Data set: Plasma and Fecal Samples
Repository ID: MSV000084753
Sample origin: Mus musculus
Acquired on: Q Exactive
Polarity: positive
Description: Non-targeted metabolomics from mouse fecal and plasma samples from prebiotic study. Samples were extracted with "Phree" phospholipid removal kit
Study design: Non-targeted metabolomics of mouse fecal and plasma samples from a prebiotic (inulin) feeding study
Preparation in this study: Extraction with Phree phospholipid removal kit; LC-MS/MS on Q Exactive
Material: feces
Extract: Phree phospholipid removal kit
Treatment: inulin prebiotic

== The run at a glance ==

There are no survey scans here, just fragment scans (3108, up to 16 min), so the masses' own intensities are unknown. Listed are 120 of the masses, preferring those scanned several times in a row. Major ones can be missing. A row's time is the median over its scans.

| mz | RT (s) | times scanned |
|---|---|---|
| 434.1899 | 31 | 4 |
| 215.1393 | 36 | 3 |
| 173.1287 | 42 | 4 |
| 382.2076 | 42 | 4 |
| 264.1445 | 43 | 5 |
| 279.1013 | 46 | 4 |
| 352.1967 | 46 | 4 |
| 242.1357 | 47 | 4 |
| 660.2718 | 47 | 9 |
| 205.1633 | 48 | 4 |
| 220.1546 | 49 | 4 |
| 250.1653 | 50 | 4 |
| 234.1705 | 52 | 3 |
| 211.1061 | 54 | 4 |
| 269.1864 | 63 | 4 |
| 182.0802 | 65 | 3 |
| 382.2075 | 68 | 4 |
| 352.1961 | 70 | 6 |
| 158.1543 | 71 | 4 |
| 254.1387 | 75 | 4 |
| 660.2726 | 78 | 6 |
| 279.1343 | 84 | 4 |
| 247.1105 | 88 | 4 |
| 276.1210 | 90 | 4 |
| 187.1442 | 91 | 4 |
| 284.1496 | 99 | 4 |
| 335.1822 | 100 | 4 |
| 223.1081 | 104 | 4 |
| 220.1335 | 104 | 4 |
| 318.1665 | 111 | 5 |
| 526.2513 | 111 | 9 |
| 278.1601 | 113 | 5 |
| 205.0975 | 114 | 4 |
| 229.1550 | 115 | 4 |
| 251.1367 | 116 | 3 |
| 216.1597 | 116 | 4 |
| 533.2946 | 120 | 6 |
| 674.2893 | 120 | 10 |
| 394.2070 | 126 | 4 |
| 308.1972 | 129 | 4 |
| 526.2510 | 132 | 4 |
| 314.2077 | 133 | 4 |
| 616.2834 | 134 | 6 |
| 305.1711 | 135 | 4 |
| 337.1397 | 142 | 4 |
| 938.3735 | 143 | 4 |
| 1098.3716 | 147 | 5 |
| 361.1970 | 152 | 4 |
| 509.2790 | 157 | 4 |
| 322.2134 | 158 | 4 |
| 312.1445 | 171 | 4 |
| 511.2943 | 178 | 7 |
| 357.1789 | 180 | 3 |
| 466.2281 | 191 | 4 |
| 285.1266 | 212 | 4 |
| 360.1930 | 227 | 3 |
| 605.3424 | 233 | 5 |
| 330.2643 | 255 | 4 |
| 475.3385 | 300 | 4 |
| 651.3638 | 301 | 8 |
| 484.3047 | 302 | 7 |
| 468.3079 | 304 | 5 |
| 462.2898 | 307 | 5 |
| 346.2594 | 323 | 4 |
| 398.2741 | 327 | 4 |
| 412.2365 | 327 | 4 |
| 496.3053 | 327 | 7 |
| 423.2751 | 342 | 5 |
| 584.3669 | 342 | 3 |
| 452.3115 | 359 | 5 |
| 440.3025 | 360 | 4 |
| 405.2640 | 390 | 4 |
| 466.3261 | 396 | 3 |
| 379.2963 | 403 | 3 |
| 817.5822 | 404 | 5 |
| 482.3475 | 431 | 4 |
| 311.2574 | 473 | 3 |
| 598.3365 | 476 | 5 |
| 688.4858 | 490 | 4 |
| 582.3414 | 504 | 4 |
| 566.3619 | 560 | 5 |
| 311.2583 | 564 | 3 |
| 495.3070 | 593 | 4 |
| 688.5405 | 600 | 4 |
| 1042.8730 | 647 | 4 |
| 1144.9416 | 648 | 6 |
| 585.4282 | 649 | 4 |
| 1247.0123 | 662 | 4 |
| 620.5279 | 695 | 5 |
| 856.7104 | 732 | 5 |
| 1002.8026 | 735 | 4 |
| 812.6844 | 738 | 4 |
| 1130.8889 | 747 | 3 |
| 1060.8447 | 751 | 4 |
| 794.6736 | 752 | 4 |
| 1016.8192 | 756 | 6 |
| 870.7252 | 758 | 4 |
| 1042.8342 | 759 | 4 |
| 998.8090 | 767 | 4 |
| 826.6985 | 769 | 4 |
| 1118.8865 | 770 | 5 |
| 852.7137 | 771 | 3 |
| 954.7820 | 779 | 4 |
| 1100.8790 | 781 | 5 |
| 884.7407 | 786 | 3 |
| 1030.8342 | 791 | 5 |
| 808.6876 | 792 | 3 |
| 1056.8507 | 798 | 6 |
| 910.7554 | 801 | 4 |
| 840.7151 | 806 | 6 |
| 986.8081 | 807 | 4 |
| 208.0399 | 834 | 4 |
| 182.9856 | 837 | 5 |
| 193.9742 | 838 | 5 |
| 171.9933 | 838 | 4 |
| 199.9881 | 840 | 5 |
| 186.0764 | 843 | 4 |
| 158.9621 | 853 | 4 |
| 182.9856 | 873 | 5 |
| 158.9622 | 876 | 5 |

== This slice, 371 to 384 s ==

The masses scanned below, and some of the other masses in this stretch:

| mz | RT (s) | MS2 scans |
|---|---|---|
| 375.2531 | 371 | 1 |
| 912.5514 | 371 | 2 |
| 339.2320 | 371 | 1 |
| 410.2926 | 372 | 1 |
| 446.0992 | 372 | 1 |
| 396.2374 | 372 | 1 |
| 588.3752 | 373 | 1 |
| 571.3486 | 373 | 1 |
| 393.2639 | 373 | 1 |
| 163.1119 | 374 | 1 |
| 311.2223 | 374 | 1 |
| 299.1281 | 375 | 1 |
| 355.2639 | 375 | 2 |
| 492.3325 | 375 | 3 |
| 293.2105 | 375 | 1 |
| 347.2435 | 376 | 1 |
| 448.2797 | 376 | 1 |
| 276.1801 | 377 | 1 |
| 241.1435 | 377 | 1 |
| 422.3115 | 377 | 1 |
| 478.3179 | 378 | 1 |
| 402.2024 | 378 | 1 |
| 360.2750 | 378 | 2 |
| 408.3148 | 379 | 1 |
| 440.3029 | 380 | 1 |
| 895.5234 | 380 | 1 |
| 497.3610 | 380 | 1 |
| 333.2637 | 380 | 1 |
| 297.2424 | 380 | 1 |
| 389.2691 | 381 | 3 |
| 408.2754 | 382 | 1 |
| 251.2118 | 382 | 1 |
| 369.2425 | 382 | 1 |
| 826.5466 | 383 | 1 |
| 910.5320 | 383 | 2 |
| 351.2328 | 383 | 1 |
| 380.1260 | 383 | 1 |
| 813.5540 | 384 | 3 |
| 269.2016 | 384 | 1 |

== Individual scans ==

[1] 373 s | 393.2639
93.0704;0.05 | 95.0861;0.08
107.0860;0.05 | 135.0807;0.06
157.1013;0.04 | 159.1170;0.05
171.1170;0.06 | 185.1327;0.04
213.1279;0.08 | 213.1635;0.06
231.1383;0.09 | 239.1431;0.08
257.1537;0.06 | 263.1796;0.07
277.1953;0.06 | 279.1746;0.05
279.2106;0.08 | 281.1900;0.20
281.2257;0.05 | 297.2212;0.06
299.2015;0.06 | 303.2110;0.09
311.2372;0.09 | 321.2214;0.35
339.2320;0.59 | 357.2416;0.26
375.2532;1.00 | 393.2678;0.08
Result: The ion is C23H37O5+. (p = 1.00).
Peak assignments:
93.0704: C7H9+
95.0861: C7H11+
107.0860: C8H11+
135.0807: C9H11O+
157.1013: C12H13+
159.1170: C12H15+
171.1170: C13H15+
185.1327: C14H17+
213.1279: C15H17O+
213.1635: C16H21+ (loss of C7H16O5)
231.1383: C15H19O2+ (loss of C8H18O3)
263.1796: C20H23+
277.1953: C21H25+
279.1746: C20H23O+
279.2106: C21H27+
281.1900: C20H25O+
281.2257: C21H29+
297.2212: C21H29O+
299.2015: C20H27O2+
303.2110: C23H27+
311.2372: C22H31O+
321.2214: C23H29O+
339.2320: C23H31O2+ (loss of 3 H2O)
357.2416: C23H33O3+ (loss of 2 H2O)
375.2532: C23H35O4+ (loss of H2O)
393.2678: C23H37O5+ (precursor)

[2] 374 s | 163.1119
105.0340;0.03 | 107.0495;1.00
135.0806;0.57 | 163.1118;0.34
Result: The ion is C11H15O+. (p = 1.00).
Peak assignments:
107.0495: C7H7O+ (loss of C4H8)
135.0806: C9H11O+ (loss of C2H4)
163.1118: C11H15O+ (precursor)
Candidates for C11H16O2 [M+H-H2O]+, with the chance of each:
1-(4-ethoxyphenyl)propan-1-ol, CCOc1ccc(C(O)CC)cc1 0.18
none of these 0.82

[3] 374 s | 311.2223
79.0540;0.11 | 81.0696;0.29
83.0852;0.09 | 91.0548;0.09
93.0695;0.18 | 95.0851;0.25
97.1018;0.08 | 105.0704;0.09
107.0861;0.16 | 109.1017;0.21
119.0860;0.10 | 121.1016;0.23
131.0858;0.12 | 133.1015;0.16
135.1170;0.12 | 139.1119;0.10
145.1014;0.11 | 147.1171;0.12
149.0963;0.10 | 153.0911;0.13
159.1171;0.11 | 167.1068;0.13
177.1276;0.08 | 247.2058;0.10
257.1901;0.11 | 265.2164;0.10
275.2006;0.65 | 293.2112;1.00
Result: The ion is C18H31O4+. (p = 1.00). Likely class: Fatty Acyls.
Peak assignments:
79.0540: C6H7+
81.0696: C6H9+
83.0852: C6H11+
91.0548: C7H7+
93.0695: C7H9+
95.0851: C7H11+
97.1018: C7H13+
105.0704: C8H9+
107.0861: C8H11+
109.1017: C8H13+
119.0860: C9H11+ (loss of C9H20O4)
121.1016: C9H13+ (loss of C9H18O4)
131.0858: C10H11+
133.1015: C10H13+ (loss of C8H18O4)
135.1170: C10H15+ (loss of C8H16O4)
139.1119: C9H15O+ (loss of C9H16O3)
145.1014: C11H13+
147.1171: C11H15+ (loss of C7H16O4)
149.0963: C10H13O+ (loss of C8H18O3)
153.0911: C9H13O2+ (loss of C9H18O2)
159.1171: C12H15+
167.1068: C10H15O2+ (loss of C8H16O2)
177.1276: C12H17O+ (loss of C6H14O3)
247.2058: C17H27O+ (loss of CH2O2 + H2O)
257.1901: C18H25O+ (loss of 3 H2O)
265.2164: C17H29O2+ (loss of CH2O2)
275.2006: C18H27O2+ (loss of 2 H2O)
293.2112: C18H29O3+ (loss of H2O)

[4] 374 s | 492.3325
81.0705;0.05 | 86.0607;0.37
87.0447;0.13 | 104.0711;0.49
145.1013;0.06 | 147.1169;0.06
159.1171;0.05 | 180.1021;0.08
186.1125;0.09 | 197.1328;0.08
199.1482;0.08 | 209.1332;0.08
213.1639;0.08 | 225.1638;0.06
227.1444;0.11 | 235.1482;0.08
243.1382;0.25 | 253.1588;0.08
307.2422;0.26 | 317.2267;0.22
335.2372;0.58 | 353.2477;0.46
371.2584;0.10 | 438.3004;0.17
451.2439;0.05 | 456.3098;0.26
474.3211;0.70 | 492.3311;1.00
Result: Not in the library, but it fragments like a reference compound (CC(CCC(=O)OCC(C)(C)N)C1CCC2C3C(=O)CC4CC(O)CCC4(C)C3CC(O)C12C) offset by +13.9793 = +O -H2. Formula C28H45NO6, [M+H]+. Most simply CH2 oxidized to a carbonyl, position undetermined. The scaffold is a hypothesis.
Peak assignments:
86.0607: C4H8NO+
104.0711: C4H10NO2+
145.1013: C11H13+
147.1169: C11H15+
159.1171: C12H15+
186.1125: C9H16NO3+
197.1328: C15H17+
199.1482: C15H19+
209.1332: C16H17+
213.1639: C16H21+
225.1638: C17H21+
227.1444: C16H19O+
235.1482: C18H19+
243.1382: C16H19O2+
253.1588: C18H21O+
371.2584: C24H35O3+ (loss of C4H11NO3)
438.3004: C28H40NO3+ (loss of 3 H2O)
456.3098: C28H42NO4+ (loss of 2 H2O)
474.3211: C28H44NO5+ (loss of H2O)
492.3311: C28H46NO6+ (precursor)

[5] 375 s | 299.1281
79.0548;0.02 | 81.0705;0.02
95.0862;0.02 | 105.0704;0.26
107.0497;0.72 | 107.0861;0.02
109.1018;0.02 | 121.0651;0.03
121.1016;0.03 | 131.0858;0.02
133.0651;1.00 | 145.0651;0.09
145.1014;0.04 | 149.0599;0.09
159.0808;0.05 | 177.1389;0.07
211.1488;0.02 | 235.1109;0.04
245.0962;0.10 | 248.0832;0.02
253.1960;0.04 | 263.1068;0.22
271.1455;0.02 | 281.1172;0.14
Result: [M+H]+ of Enterolactone (C18H18O4); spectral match. O=C1OCC(Cc2cccc(O)c2)C1Cc1cccc(O)c1.
Peak assignments:
79.0548: C6H7+
105.0704: C8H9+ (loss of C10H10O4)
107.0497: C7H7O+ (loss of C11H12O3)
121.0651: C8H9O+ (loss of C10H10O3)
133.0651: C9H9O+ (loss of C9H10O3)
145.0651: C10H9O+ (loss of C8H10O3)
149.0599: C9H9O2+ (loss of C9H10O2)
159.0808: C11H11O+ (loss of C7H8O3)
245.0962: C18H13O+ (loss of 3 H2O)
263.1068: C18H15O2+ (loss of 2 H2O)
281.1172: C18H17O3+ (loss of H2O)

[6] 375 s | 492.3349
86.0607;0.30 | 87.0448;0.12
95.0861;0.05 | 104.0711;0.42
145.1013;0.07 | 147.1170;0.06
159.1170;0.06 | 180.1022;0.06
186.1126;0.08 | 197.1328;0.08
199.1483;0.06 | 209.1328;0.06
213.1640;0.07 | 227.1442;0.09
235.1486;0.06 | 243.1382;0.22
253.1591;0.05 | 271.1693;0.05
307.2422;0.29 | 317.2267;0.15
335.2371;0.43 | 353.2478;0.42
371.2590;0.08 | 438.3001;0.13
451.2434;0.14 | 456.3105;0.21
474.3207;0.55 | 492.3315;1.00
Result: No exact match. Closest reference: a known compound, CC(CCC(=O)OCCN)C1CCC2C3C(O)CC4CC(O)CCC4(C)C3CC(=O)C12C ([M+H]+ 450.3214), shifted by +42.0106 (+C2H2O). Likely C28H45NO6, observed as [M+H]+. The scaffold is a hypothesis.
Peak assignments:
95.0861: C7H11+
104.0711: C4H10NO2+
147.1170: C11H15+
159.1170: C12H15+
186.1126: C9H16NO3+
197.1328: C15H17+
199.1483: C15H19+
213.1640: C16H21+
227.1442: C16H19O+
243.1382: C16H19O2+
253.1591: C18H21O+
371.2590: C24H35O3+ (loss of C4H11NO3)
456.3105: C28H42NO4+ (loss of 2 H2O)
474.3207: C28H44NO5+ (loss of H2O)
492.3315: C28H46NO6+ (precursor)

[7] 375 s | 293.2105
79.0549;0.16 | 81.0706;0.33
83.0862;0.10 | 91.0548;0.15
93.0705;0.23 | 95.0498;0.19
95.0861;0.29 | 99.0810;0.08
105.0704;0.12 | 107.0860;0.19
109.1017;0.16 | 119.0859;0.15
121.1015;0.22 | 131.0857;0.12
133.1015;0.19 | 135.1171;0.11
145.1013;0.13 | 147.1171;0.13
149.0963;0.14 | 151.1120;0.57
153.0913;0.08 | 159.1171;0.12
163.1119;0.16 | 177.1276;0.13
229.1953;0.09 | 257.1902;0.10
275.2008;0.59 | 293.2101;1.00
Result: The ion is C18H29O3+. (p = 1.00). Likely class: Fatty Acyls.
Peak assignments:
79.0549: C6H7+
81.0706: C6H9+
83.0862: C6H11+
91.0548: C7H7+
93.0705: C7H9+
95.0498: C6H7O+ (loss of C12H22O2)
95.0861: C7H11+ (loss of C11H18O3)
99.0810: C6H11O+ (loss of C12H18O2)
105.0704: C8H9+ (loss of C10H20O3)
107.0860: C8H11+ (loss of C10H18O3)
109.1017: C8H13+ (loss of C10H16O3)
119.0859: C9H11+ (loss of C9H18O3)
121.1015: C9H13+ (loss of C9H16O3)
131.0857: C10H11+ (loss of C8H18O3)
133.1015: C10H13+ (loss of C8H16O3)
135.1171: C10H15+ (loss of C8H14O3)
145.1013: C11H13+ (loss of C7H16O3)
147.1171: C11H15+ (loss of C7H14O3)
149.0963: C10H13O+ (loss of C8H16O2)
151.1120: C10H15O+ (loss of C8H14O2)
153.0913: C9H13O2+ (loss of C9H16O)
159.1171: C12H15+ (loss of C6H14O3)
163.1119: C11H15O+ (loss of C7H14O2)
177.1276: C12H17O+ (loss of C6H12O2)
229.1953: C17H25+ (loss of CH2O2 + H2O)
257.1902: C18H25O+ (loss of 2 H2O)
275.2008: C18H27O2+ (loss of H2O)
293.2101: C18H29O3+ (precursor)

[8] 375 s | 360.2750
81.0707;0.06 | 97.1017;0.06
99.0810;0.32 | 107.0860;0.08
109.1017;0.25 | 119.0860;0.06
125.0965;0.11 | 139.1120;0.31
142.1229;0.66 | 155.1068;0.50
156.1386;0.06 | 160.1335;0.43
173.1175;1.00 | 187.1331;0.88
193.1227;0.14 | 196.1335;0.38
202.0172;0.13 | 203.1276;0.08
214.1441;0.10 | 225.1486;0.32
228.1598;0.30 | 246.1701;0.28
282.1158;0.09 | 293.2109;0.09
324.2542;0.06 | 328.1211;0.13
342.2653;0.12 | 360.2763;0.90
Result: Ion C19H38NO5+, likely [M+H]+ of C19H37NO5; structure open. (p = 0.87). Likely class: Fatty Acyls.
Peak assignments:
81.0707: C6H9+
97.1017: C7H13+
99.0810: C6H11O+
107.0860: C8H11+
109.1017: C8H13+
119.0860: C9H11+
125.0965: C8H13O+
139.1120: C9H15O+
142.1229: C8H16NO+
155.1068: C9H15O2+
156.1386: C9H18NO+
160.1335: C8H18NO2+
173.1175: C9H17O3+ (loss of C10H21NO2)
187.1331: C10H19O3+ (loss of C9H19NO2)
193.1227: C12H17O2+
196.1335: C11H18NO2+
203.1276: C10H19O4+ (loss of C9H19NO)
214.1441: C11H20NO3+ (loss of C8H18O2)
228.1598: C12H22NO3+ (loss of C7H16O2)
246.1701: C12H24NO4+ (loss of C7H14O)
293.2109: C18H29O3+
324.2542: C19H34NO3+ (loss of 2 H2O)
342.2653: C19H36NO4+ (loss of H2O)
360.2763: C19H38NO5+ (precursor)

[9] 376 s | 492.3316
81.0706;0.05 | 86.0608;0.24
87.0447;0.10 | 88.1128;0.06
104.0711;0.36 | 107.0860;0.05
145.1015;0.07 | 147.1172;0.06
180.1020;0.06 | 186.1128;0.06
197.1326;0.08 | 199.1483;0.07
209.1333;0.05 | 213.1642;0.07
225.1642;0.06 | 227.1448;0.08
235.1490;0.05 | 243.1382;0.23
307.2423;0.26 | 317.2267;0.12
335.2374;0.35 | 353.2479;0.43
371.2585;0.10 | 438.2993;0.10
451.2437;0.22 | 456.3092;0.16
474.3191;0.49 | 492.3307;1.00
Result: Ion C28H46NO6+, likely [M+H]+ of C28H45NO6; structure open.

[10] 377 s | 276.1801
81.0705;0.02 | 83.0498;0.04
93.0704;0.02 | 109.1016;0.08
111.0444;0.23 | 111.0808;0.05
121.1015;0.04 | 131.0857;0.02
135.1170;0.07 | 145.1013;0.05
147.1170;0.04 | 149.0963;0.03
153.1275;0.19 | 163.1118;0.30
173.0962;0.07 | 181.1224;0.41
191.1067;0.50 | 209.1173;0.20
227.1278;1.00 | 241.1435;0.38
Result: Level 3: related to the [M+NH4]+ ion of 4-Oxododecanedioic acid, O=C(O)CCCCCCCC(=O)CCC(=O)O, with +CH2 (+14.0157 Da). That gives C13H22O5 ([M+NH4]+). Most simply one more CH2 (methylated form or homolog), position undetermined. The scaffold is a hypothesis.
Peak assignments:
83.0498: C5H7O+ (loss of C8H19NO4)
93.0704: C7H9+
109.1016: C8H13+ (loss of C5H13NO5)
111.0444: C6H7O2+
111.0808: C7H11O+ (loss of C6H15NO4)
121.1015: C9H13+
131.0857: C10H11+
135.1170: C10H15+
145.1013: C11H13+
147.1170: C11H15+
149.0963: C10H13O+
153.1275: C10H17O+ (loss of C3H9NO4)
163.1118: C11H15O+
173.0962: C12H13O+
181.1224: C11H17O2+
191.1067: C12H15O2+
209.1173: C12H17O3+
227.1278: C12H19O4+
241.1435: C13H21O4+ (loss of H2O + NH3)

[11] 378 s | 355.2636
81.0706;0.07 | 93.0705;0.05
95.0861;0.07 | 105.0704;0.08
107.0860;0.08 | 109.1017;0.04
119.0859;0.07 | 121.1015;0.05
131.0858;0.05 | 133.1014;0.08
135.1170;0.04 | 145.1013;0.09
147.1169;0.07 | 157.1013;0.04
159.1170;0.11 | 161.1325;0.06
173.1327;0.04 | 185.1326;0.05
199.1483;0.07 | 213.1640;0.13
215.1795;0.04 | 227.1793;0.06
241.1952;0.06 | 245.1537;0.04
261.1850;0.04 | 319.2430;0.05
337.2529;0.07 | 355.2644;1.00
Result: The ion is C24H35O2+. (p = 1.00). Likely class: Steroids and steroid derivatives.
Peak assignments:
81.0706: C6H9+
93.0705: C7H9+
95.0861: C7H11+
105.0704: C8H9+
107.0860: C8H11+
109.1017: C8H13+
119.0859: C9H11+
121.1015: C9H13+
131.0858: C10H11+
133.1014: C10H13+
135.1170: C10H15+
145.1013: C11H13+
147.1169: C11H15+
157.1013: C12H13+ (loss of C12H22O2)
159.1170: C12H15+ (loss of C12H20O2)
161.1325: C12H17+ (loss of C12H18O2)
173.1327: C13H17+ (loss of C11H18O2)
185.1326: C14H17+ (loss of C10H18O2)
199.1483: C15H19+ (loss of C9H16O2)
213.1640: C16H21+ (loss of C8H14O2)
215.1795: C16H23+ (loss of C8H12O2)
227.1793: C17H23+ (loss of C7H12O2)
241.1952: C18H25+ (loss of C6H10O2)
245.1537: C16H21O2+ (loss of C8H14)
261.1850: C17H25O2+ (loss of C7H10)
319.2430: C24H31+ (loss of 2 H2O)
337.2529: C24H33O+ (loss of H2O)
355.2644: C24H35O2+ (precursor)

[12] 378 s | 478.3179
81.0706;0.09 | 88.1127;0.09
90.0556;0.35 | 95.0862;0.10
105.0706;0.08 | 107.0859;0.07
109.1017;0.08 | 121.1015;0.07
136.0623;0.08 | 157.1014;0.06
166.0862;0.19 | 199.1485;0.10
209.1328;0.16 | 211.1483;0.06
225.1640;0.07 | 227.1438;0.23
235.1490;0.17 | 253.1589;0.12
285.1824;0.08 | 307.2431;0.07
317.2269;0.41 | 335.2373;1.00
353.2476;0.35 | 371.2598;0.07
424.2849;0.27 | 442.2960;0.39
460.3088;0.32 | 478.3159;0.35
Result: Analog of Ala-aMCA (CC(NC(=O)CCC(C)C1CCC2C3C(O)C(O)C4CC(O)CCC4(C)C3CCC12C)C(=O)O); mass difference -2.0157, -H2. So [M+H]+ of C27H43NO6. The formula is firmer than the structure.
Peak assignments:
81.0706: C6H9+
90.0556: C3H8NO2+
95.0862: C7H11+
105.0706: C8H9+
107.0859: C8H11+
109.1017: C8H13+
121.1015: C9H13+
157.1014: C12H13+
199.1485: C15H19+
209.1328: C16H17+
211.1483: C16H19+
225.1640: C17H21+
227.1438: C16H19O+
235.1490: C18H19+
317.2269: C24H29+
335.2373: C24H31O+
353.2476: C24H33O2+
424.2849: C27H38NO3+ (loss of 3 H2O)
442.2960: C27H40NO4+ (loss of 2 H2O)
460.3088: C27H42NO5+ (loss of H2O)
478.3159: C27H44NO6+ (precursor)

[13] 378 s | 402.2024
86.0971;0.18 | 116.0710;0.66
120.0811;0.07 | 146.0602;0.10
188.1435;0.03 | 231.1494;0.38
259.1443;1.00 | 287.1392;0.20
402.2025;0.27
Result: Ion C21H28N3O5+, likely [M+H]+ of C21H27N3O5; structure open. (p = 0.91).
Peak assignments:
86.0971: C5H12N+
116.0710: C5H10NO2+
120.0811: C8H10N+
146.0602: C9H8NO+
231.1494: C14H19N2O+ (loss of C7H9NO4)
259.1443: C15H19N2O2+ (loss of C6H9NO3)
287.1392: C16H19N2O3+ (loss of C5H9NO2)
402.2025: C21H28N3O5+ (precursor)

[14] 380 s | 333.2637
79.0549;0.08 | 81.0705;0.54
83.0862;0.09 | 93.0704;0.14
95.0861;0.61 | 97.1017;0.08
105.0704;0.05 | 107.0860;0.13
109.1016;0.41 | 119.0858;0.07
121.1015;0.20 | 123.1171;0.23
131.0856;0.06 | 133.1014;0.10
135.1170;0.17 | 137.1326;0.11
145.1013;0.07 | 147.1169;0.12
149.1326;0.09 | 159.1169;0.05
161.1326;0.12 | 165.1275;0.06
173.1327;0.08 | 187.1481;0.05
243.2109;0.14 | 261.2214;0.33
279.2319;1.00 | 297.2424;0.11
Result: Ion C18H37O5+, likely [M+H]+ of C18H36O5; structure open. (p = 1.00). Likely class: Fatty Acyls.
Peak assignments:
79.0549: C6H7+
81.0705: C6H9+
83.0862: C6H11+
93.0704: C7H9+
95.0861: C7H11+
97.1017: C7H13+
105.0704: C8H9+
107.0860: C8H11+
109.1016: C8H13+
119.0858: C9H11+
121.1015: C9H13+
123.1171: C9H15+
131.0856: C10H11+
133.1014: C10H13+
135.1170: C10H15+
137.1326: C10H17+
145.1013: C11H13+
147.1169: C11H15+
149.1326: C11H17+
159.1169: C12H15+
161.1326: C12H17+
165.1275: C11H17O+
173.1327: C13H17+
243.2109: C18H27+
261.2214: C18H29O+
279.2319: C18H31O2+ (loss of 3 H2O)
297.2424: C18H33O3+ (loss of 2 H2O)

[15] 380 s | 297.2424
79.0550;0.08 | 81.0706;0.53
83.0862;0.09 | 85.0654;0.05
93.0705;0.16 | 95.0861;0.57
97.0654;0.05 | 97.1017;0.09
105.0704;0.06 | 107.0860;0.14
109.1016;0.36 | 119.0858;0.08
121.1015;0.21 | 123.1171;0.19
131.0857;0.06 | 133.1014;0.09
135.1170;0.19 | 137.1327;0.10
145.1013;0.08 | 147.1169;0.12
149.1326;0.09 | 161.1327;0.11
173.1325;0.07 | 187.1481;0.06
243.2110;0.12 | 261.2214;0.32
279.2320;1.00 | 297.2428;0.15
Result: Appears at about the same time as scan 14, and together they fit one molecule, C18H36O5, as [M+H]+ there and [M+H-2H2O]+ here. So this ion is probably C18H33O3+.
Peak assignments:
79.0550: C6H7+
81.0706: C6H9+
83.0862: C6H11+
85.0654: C5H9O+
93.0705: C7H9+
95.0861: C7H11+
97.0654: C6H9O+
97.1017: C7H13+
105.0704: C8H9+
107.0860: C8H11+ (loss of C10H22O3)
109.1016: C8H13+ (loss of C10H20O3)
119.0858: C9H11+
121.1015: C9H13+ (loss of C9H20O3)
123.1171: C9H15+ (loss of C9H18O3)
131.0857: C10H11+
133.1014: C10H13+
135.1170: C10H15+ (loss of C8H18O3)
137.1327: C10H17+ (loss of C8H16O3)
145.1013: C11H13+
147.1169: C11H15+
149.1326: C11H17+ (loss of C7H16O3)
161.1327: C12H17+
243.2110: C18H27+ (loss of 3 H2O)
261.2214: C18H29O+ (loss of 2 H2O)
279.2320: C18H31O2+ (loss of H2O)
297.2428: C18H33O3+ (precursor)

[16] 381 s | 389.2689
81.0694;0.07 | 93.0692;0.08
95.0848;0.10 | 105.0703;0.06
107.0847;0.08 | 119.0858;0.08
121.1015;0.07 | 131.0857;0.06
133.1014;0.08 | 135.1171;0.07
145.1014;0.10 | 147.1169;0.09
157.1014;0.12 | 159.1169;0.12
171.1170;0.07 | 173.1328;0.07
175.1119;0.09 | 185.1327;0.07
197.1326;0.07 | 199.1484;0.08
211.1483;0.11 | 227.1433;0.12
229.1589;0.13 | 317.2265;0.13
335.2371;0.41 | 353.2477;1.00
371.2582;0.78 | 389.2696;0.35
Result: The ion is C24H37O4+. (p = 1.00). Likely class: Steroids and steroid derivatives.
Peak assignments:
81.0694: C6H9+
93.0692: C7H9+
95.0848: C7H11+
105.0703: C8H9+
119.0858: C9H11+
121.1015: C9H13+
131.0857: C10H11+
133.1014: C10H13+
135.1171: C10H15+
145.1014: C11H13+
147.1169: C11H15+
157.1014: C12H13+
159.1169: C12H15+
171.1170: C13H15+
173.1328: C13H17+
175.1119: C12H15O+
185.1327: C14H17+
197.1326: C15H17+ (loss of C9H20O4)
199.1484: C15H19+ (loss of C9H18O4)
211.1483: C16H19+ (loss of C8H18O4)
227.1433: C16H19O+ (loss of C8H18O3)
229.1589: C16H21O+ (loss of C8H16O3)
317.2265: C24H29+
335.2371: C24H31O+ (loss of 3 H2O)
353.2477: C24H33O2+ (loss of 2 H2O)
371.2582: C24H35O3+ (loss of H2O)
389.2696: C24H37O4+ (precursor)

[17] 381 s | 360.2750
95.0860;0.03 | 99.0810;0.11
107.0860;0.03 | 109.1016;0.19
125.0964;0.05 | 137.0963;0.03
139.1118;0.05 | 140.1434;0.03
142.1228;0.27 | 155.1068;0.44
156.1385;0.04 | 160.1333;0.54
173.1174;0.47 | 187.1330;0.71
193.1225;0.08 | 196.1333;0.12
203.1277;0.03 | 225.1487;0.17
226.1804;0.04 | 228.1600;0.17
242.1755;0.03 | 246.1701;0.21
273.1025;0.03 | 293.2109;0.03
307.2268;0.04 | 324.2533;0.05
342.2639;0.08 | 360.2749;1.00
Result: Ion C19H38NO5+, likely [M+H]+ of C19H37NO5; structure open. (p = 0.88). Likely class: Fatty Acyls.
Peak assignments:
95.0860: C7H11+
99.0810: C6H11O+
109.1016: C8H13+
125.0964: C8H13O+
139.1118: C9H15O+
142.1228: C8H16NO+
155.1068: C9H15O2+
156.1385: C9H18NO+
160.1333: C8H18NO2+
173.1174: C9H17O3+ (loss of C10H21NO2)
187.1330: C10H19O3+ (loss of C9H19NO2)
193.1225: C12H17O2+
196.1333: C11H18NO2+
203.1277: C10H19O4+ (loss of C9H19NO)
226.1804: C13H24NO2+ (loss of C6H14O3)
228.1600: C12H22NO3+ (loss of C7H16O2)
246.1701: C12H24NO4+ (loss of C7H14O)
293.2109: C18H29O3+
307.2268: C19H31O3+ (loss of 2 H2O + NH3)
324.2533: C19H34NO3+ (loss of 2 H2O)
342.2639: C19H36NO4+ (loss of H2O)
360.2749: C19H38NO5+ (precursor)

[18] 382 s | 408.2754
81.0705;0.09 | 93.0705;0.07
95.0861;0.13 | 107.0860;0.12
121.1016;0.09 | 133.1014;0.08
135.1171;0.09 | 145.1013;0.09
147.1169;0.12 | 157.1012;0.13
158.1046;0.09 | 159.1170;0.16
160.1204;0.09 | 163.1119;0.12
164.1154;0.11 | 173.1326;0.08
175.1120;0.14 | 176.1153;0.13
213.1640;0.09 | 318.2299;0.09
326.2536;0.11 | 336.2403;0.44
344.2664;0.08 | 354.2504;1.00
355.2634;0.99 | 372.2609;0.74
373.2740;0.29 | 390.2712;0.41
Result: Ion formula probably C23H38NO5+. Some main peaks are unassigned, so the spectrum may be mixed.

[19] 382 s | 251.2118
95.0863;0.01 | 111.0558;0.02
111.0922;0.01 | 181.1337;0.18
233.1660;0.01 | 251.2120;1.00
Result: Ion C15H27N2O+, likely [M+H]+ of C15H26N2O; structure open. (p = 0.75).
Peak assignments:
111.0558: C5H7N2O+ (loss of C10H20)
181.1337: C10H17N2O+ (loss of C5H10)
251.2120: C15H27N2O+ (precursor)

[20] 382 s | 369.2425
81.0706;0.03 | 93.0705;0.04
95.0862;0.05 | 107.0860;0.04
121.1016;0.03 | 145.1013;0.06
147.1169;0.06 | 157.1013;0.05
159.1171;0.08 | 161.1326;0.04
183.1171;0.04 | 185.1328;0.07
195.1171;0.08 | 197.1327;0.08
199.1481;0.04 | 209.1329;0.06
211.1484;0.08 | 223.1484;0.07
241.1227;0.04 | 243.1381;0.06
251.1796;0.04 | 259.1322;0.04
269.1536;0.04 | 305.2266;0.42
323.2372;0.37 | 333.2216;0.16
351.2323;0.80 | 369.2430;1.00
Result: The ion is C24H33O3+. (p = 1.00). Likely class: Steroids and steroid derivatives. Possibly formed in the source.
Peak assignments:
81.0706: C6H9+
93.0705: C7H9+
95.0862: C7H11+
107.0860: C8H11+
121.1016: C9H13+
145.1013: C11H13+
147.1169: C11H15+
157.1013: C12H13+
159.1171: C12H15+
161.1326: C12H17+
183.1171: C14H15+ (loss of C10H18O3)
185.1328: C14H17+ (loss of C10H16O3)
195.1171: C15H15+ (loss of C9H18O3)
197.1327: C15H17+ (loss of C9H16O3)
199.1481: C15H19+ (loss of C9H14O3)
209.1329: C16H17+ (loss of C8H16O3)
211.1484: C16H19+ (loss of C8H14O3)
223.1484: C17H19+ (loss of C7H14O3)
241.1227: C16H17O2+ (loss of C8H16O)
243.1381: C16H19O2+ (loss of C8H14O)
251.1796: C19H23+ (loss of C5H10O3)
259.1322: C16H19O3+ (loss of C8H14)
269.1536: C18H21O2+ (loss of C6H12O)
305.2266: C23H29+ (loss of CH2O2 + H2O)
323.2372: C23H31O+ (loss of CH2O2)
333.2216: C24H29O+ (loss of 2 H2O)
351.2323: C24H31O2+ (loss of H2O)
369.2430: C24H33O3+ (precursor)

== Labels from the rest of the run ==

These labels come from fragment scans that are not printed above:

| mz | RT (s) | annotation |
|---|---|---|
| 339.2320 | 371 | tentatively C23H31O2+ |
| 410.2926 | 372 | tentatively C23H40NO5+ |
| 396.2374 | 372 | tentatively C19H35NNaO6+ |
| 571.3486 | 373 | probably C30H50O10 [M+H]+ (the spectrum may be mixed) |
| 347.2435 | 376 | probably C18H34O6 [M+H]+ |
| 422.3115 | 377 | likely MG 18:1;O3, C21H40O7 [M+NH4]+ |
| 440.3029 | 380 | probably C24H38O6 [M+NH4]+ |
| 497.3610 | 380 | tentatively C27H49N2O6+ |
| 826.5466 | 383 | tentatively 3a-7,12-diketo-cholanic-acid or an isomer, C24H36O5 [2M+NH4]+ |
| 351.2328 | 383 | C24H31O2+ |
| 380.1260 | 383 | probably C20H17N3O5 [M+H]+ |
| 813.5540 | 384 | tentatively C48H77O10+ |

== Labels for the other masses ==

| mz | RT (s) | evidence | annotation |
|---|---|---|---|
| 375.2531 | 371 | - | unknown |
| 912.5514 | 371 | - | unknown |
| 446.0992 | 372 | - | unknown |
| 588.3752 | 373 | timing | probably [M+NH4]+ of the molecule that gives 571.3486 (C30H50O10) |
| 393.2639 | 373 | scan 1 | C23H37O5+ |
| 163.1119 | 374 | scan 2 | C11H15O+ |
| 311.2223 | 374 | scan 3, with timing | probably [M+H-2H2O]+ of the molecule that gives 347.2435 (C18H34O6) |
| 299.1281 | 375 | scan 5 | putatively Enterolactone, C18H18O4 [M+H]+ |
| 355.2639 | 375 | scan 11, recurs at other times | C24H35O2+ (perhaps background, or a peak's tail) |
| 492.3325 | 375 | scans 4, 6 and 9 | probably C28H45NO6 [M+H]+ |
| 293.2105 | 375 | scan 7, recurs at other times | C18H29O3+ (perhaps background, or a peak's tail) |
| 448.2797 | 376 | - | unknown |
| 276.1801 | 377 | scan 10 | probably C13H22O5 [M+NH4]+ |
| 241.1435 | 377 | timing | probably [M+H-H2O]+ of the molecule that gives 276.1801 (C13H22O5) |
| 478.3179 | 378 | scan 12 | probably C27H43NO6 [M+H]+ |
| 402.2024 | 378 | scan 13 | probably C21H27N3O5 [M+H]+ |
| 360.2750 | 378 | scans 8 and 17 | probably C19H37NO5 [M+H]+ |
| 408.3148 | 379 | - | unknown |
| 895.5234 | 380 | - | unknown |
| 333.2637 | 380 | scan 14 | probably C18H36O5 [M+H]+ |
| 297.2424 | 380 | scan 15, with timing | probably [M+H-2H2O]+ of the molecule that gives 333.2637 (C18H36O5) |
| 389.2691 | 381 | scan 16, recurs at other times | C24H37O4+ (perhaps background, or a peak's tail) |
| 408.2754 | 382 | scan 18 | tentatively C23H38NO5+ (the spectrum may be mixed) |
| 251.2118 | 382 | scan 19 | probably C15H26N2O [M+H]+ |
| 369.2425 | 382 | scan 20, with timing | probably [M+H-2H2O]+ of the molecule that gives 826.5466 (tentatively 3a-7,12-diketo-cholanic-acid or an isomer) |
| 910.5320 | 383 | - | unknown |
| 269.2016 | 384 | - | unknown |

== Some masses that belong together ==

- At 373 s, 2 masses probably come from one molecule, C30H50O10: 571.3486 [M+H]+ and 588.3752 [M+NH4]+.
- At 376 s, 2 masses probably come from one molecule, C18H34O6: 347.2435 [M+H]+ and 311.2223 [M+H-2H2O]+.
- At 377 s, 2 masses probably come from one molecule, C13H22O5: 276.1801 [M+NH4]+ and 241.1435 [M+H-H2O]+.
- At 380 s, 2 masses probably come from one molecule, C18H36O5: 333.2637 [M+H]+ and 297.2424 [M+H-2H2O]+.
- At 383 s, 2 masses probably come from one molecule, tentatively 3a-7,12-diketo-cholanic-acid or an isomer (C24H36O5): 826.5466 [2M+NH4]+ and 369.2425 [M+H-2H2O]+.